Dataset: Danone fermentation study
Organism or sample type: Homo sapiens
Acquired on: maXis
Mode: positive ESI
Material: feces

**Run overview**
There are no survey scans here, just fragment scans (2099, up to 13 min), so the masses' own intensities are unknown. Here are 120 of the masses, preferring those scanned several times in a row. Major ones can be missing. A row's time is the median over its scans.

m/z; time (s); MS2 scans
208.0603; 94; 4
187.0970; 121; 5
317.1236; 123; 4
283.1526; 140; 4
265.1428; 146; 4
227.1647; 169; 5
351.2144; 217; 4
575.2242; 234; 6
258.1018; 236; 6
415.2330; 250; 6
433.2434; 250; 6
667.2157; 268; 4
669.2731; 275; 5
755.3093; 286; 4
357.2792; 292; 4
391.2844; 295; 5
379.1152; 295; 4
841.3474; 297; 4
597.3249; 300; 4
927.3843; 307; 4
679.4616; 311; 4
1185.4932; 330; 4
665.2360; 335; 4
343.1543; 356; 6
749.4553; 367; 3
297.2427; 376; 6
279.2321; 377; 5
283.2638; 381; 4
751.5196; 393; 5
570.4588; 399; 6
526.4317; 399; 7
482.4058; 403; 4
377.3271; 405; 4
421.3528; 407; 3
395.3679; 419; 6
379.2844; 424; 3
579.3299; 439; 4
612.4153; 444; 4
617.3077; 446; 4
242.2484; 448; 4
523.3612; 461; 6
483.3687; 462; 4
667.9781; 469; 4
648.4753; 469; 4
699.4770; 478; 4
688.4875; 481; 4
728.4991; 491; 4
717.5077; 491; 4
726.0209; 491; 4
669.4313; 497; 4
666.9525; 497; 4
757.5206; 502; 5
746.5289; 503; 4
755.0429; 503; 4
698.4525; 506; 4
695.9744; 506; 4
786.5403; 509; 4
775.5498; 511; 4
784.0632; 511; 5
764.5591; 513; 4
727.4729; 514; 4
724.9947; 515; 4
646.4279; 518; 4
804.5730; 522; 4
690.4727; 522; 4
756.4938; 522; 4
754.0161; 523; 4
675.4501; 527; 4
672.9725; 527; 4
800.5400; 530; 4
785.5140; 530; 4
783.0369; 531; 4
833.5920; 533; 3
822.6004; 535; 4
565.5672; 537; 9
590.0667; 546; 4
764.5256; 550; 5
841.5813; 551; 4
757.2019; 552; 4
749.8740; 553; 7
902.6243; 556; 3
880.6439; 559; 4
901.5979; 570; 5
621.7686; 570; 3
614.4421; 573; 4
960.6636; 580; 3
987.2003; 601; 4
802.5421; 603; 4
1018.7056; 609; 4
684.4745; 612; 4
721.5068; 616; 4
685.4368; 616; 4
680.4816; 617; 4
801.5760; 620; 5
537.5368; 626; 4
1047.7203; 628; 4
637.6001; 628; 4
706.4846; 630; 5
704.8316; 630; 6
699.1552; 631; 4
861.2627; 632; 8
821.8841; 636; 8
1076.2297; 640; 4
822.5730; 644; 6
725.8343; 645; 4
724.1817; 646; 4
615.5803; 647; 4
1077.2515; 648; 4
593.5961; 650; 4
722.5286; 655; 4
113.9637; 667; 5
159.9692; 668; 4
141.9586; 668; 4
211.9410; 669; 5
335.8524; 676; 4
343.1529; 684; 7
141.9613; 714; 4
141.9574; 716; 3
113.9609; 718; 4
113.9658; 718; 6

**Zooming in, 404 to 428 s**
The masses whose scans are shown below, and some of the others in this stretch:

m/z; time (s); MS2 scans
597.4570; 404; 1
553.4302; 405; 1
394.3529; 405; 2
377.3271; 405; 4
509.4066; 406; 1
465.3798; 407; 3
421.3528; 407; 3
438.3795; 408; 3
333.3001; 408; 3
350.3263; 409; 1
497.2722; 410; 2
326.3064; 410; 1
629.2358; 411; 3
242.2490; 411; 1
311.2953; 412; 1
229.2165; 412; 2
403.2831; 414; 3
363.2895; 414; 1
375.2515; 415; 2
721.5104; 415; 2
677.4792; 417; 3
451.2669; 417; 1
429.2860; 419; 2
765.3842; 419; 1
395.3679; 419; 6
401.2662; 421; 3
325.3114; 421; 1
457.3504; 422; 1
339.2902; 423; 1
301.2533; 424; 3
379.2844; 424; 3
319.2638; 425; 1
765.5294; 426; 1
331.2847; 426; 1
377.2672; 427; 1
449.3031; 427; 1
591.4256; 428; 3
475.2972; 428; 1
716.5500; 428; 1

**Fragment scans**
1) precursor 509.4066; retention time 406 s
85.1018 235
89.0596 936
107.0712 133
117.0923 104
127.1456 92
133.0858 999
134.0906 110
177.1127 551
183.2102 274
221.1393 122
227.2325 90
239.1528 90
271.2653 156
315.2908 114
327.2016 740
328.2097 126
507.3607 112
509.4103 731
Small ions: 89.0596 C4H9O2+, 85.1018 C6H13+.

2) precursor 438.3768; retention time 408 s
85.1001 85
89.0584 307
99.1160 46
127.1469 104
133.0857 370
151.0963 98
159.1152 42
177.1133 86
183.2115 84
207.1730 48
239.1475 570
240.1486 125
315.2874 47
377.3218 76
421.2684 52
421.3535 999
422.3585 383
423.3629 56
Tentative composition C23H52NO6+. A better scan would help confirm this. (p = 0.73).
Assigned peaks: 421.3535: C23H49O6+ (loss of NH3) | 239.1475: C10H23O6+ (loss of C13H29N) | 183.2115: C13H27+ | 151.0963: C6H15O4+ | 99.1160: C7H15+ | 85.1001: C6H13+
Chance of each structure for C23H48O6 [M+NH4]+: 2-[2-[2-[2-(2-tridecoxyethoxy)ethoxy]ethoxy]ethoxy]ethanol, CCCCCCCCCCCCCOCCOCCOCCOCCOCCO (0.27) | not listed (0.73)

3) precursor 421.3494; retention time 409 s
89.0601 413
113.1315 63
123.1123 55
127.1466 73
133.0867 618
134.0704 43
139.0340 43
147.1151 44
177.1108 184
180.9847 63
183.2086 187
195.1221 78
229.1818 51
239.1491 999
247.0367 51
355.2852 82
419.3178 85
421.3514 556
Tentative composition C23H49O6+. May be an in-source fragment. (p = 0.89).
Assigned peaks: 421.3514: precursor | 355.2852: C21H39O4+ | 239.1491: C10H23O6+ (loss of C13H26) | 195.1221: C8H19O5+ | 113.1315: C8H17+

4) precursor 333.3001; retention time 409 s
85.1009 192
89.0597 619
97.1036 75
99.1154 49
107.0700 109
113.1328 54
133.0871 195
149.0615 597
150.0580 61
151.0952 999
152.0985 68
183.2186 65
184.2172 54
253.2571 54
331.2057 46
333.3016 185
Composition C19H41O4+; not identified further. A better scan would help confirm this.

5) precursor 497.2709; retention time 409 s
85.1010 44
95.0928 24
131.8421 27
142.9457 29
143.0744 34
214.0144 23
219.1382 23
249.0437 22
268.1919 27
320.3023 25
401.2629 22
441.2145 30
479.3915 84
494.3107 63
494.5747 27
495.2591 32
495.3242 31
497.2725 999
Tentative composition C28H42NaO4S+. A better scan would help confirm this.

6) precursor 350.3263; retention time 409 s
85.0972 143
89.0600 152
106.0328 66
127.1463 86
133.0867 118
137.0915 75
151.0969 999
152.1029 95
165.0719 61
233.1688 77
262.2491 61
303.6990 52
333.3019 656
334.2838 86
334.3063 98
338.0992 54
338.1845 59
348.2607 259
C19H44NO4+; most likely C19H40O4 as [M+NH4]+. No structure assigned. A better scan would help confirm this. (p = 0.92).
Assigned peaks: 151.0969: C6H15O4+ (loss of C13H29N)
Chance of each structure for C19H40O4 [M+NH4]+: 2-[2-(2-tridecoxyethoxy)ethoxy]ethanol, CCCCCCCCCCCCCOCCOCCOCCO (0.45) | 2-[2-[2-(11-methyldodecoxy)ethoxy]ethoxy]ethanol, CC(C)CCCCCCCCCCOCCOCCOCCO (0.07) | not listed (0.48)

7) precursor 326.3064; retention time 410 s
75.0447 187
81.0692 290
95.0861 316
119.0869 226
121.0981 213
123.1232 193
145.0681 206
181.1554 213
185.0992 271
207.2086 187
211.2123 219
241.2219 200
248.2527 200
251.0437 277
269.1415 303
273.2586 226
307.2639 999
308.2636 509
Tentative composition C20H40NO2+.

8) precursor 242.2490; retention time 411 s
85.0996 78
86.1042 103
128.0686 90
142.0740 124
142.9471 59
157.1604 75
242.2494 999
Tentative composition C15H32NO+. A better scan would help confirm this.

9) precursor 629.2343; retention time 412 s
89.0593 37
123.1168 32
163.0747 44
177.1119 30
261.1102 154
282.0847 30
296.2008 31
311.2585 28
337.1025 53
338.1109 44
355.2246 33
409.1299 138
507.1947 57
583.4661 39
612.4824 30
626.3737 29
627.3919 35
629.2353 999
Small ions: 123.1168 C9H15+, 89.0593 C4H9O2+.

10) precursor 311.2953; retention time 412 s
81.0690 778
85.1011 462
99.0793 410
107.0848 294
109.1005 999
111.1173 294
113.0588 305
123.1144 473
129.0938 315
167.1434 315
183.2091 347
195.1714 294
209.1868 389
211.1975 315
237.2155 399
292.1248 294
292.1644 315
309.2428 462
Tentative composition C20H39O2+.

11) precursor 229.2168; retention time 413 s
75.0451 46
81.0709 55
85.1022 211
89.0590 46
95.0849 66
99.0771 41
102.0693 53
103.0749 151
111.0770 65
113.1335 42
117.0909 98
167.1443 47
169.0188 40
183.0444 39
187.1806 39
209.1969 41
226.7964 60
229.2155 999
Composition C14H29O2+; not identified further.

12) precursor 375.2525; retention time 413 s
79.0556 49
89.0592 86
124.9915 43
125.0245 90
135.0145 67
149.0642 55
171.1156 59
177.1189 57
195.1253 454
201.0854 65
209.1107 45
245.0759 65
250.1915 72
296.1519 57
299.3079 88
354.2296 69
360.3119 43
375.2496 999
Small ions: 89.0592 C4H9O2+.

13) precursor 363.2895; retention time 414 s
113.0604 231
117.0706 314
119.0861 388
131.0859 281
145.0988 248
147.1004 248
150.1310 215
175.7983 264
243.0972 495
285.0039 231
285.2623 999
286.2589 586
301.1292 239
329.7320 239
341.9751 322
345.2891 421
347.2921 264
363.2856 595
Small ions: 131.0859 C10H11+, 119.0861 C9H11+, 117.0706 C9H9+, 113.0604 C6H9O2+.

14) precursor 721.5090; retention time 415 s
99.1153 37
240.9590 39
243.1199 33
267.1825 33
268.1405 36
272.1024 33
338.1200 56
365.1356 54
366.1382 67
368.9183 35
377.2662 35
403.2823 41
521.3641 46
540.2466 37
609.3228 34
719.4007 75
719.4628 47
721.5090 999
Tentative composition C36H74NaO12+. This ion alone may not settle the call.

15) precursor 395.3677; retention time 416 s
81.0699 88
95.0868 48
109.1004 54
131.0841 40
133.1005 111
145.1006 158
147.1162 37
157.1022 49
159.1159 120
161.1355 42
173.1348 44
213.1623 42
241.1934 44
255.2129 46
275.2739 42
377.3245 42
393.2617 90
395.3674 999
Tentative composition C29H47+. A better scan would help confirm this. (p = 0.81).
Assigned peaks: 275.2739: C20H35+ (loss of C9H12) | 159.1159: C12H15+ | 147.1162: C11H15+ | 145.1006: C11H13+ | 133.1005: C10H13+ | 109.1004: C8H13+ | 81.0699: C6H9+
Chance of each structure: Ikshusterol, CCC(CCC(C)C1CCC2C3C(O)C=C4CC(O)CCC4(C)C3CCC12C)C(C)C as [M+H-2H2O]+ (0.11) | CCC(CCC(C)C1CCC2C3C=CC4=CC=CCC4(C)C3CCC12C)C(C)C as [M+H]+ (0.08) | CC=C(CCC(C)C1CCC2C3CC=C4C=CCCC4(C)C3CCC12C)C(C)C as [M+H]+ (0.05) | not listed (0.76)

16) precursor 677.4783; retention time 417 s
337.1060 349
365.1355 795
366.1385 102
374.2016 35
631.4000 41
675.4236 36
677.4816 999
Tentative composition C34H70NaO11+. This ion alone may not settle the call.

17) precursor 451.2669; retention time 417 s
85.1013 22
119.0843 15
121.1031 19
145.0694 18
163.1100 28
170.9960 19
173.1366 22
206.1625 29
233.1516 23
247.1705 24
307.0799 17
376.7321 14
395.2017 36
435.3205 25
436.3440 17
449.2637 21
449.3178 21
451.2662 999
Composition C23H40NaO7+; not identified further. This ion alone may not settle the call.

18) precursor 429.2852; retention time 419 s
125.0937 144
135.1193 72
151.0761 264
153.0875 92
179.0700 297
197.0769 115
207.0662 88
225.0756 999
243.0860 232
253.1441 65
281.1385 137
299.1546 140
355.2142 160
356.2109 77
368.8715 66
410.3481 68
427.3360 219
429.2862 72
C23H41O7+; most likely C23H40O7 as [M+H]+. No structure assigned. A better scan would help confirm this. (p = 0.88).
Assigned peaks: 429.2862: precursor | 253.1441: C14H21O4+ (loss of C9H20O3) | 243.0860: C11H15O6+ (loss of C12H26O) | 225.0756: C11H13O5+ | 207.0662: C11H11O4+ | 179.0700: C10H11O3+ | 151.0761: C9H11O2+

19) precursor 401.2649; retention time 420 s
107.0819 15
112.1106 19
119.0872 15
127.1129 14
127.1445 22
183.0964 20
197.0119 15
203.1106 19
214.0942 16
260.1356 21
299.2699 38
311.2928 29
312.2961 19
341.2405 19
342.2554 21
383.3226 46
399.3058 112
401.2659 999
Tentative composition C23H38NaO4+. This ion alone may not settle the call.

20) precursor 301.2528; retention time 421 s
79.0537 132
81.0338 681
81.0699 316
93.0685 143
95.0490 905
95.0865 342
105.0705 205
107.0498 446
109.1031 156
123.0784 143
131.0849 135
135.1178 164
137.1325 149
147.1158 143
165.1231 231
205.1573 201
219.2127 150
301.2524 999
Tentative composition C21H33O+. A better scan would help confirm this. (p = 0.88).
Assigned peaks: 301.2524: precursor | 147.1158: C11H15+ (loss of C10H18O) | 137.1325: C10H17+ (loss of C11H16O) | 131.0849: C10H11+ (loss of C11H22O) | 107.0498: C7H7O+ (loss of C14H26) | 105.0705: C8H9+ (loss of C13H24O) | 95.0490: C6H7O+ | 81.0699: C6H9+ | 81.0338: C5H5O+ | 79.0537: C6H7+

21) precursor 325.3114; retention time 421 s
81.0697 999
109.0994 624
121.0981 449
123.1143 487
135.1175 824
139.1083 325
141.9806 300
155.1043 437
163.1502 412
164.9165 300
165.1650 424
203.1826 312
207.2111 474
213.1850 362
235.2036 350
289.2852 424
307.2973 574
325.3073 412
Tentative composition C21H41O2+. A better scan would help confirm this.

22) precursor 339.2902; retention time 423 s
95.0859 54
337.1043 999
Tentative composition C21H39O3+. A better scan would help confirm this. Some main peaks are unassigned, so the spectrum may be mixed.

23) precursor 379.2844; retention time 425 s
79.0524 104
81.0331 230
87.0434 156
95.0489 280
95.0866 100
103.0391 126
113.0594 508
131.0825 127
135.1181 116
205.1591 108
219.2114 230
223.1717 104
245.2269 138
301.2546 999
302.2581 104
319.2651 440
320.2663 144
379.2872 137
Composition C23H39O4+; not identified further. A better scan would help confirm this.

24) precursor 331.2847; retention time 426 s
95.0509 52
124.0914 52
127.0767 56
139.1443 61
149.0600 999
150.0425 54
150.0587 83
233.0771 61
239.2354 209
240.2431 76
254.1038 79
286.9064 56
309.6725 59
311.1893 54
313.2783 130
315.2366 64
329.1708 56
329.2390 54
Tentative composition C19H39O4+.

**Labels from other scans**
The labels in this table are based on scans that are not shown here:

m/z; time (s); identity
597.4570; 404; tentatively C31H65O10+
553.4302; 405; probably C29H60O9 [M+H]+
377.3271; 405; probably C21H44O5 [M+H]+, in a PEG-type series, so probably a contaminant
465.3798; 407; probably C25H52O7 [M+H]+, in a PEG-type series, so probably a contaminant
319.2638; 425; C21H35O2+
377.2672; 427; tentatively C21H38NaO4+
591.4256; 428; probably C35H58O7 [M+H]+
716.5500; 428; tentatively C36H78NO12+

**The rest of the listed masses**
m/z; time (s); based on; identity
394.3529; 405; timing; probably [M+NH4]+ of the molecule that gives 377.3271 (C21H44O5), in a PEG-type series, so probably a contaminant
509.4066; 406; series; probably a PEG-type polymer or detergent, one of a series with steps of C2H4O
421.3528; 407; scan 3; tentatively C23H49O6+, in a PEG-type series, so probably a contaminant
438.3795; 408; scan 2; tentatively C23H52NO6+, in a PEG-type series, so probably a contaminant
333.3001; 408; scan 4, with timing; probably [M+H]+ of the molecule that gives 350.3263 (C19H40O4), in a PEG-type series, so probably a contaminant
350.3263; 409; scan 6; probably C19H40O4 [M+NH4]+, in a PEG-type series, so probably a contaminant
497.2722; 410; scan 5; tentatively C28H42NaO4S+
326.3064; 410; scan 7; tentatively C20H40NO2+
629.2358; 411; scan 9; unlabelled
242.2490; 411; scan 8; tentatively C15H32NO+
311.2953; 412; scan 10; tentatively C20H39O2+
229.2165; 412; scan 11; probably C14H29O2+
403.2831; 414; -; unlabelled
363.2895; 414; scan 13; unlabelled
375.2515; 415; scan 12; unlabelled
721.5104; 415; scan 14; tentatively C36H74NaO12+
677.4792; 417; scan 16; tentatively C34H70NaO11+
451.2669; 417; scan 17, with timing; probably [M+Na]+ of the molecule that gives 429.2860 (C23H40O7)
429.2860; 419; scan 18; probably C23H40O7 [M+H]+
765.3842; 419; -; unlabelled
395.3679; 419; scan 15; tentatively C29H47+
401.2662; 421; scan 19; tentatively C23H38NaO4+
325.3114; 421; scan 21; tentatively C21H41O2+
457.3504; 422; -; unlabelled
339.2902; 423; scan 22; tentatively C21H39O3+ (the spectrum may be mixed)
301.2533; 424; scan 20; tentatively C21H33O+
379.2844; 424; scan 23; probably C23H39O4+
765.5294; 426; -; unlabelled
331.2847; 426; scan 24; tentatively C19H39O4+
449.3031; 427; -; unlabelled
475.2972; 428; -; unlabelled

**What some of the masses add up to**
- At 405 s, 2 masses probably come from one molecule, C21H44O5, in a PEG-type series, so probably a contaminant: 377.3271 [M+H]+ and 394.3529 [M+NH4]+.
- At 409 s, 2 masses probably come from one molecule, C19H40O4, in a PEG-type series, so probably a contaminant: 350.3263 [M+NH4]+ and 333.3001 [M+H]+.
- At 419 s, 2 masses probably come from one molecule, C23H40O7: 429.2860 [M+H]+ and 451.2669 [M+Na]+.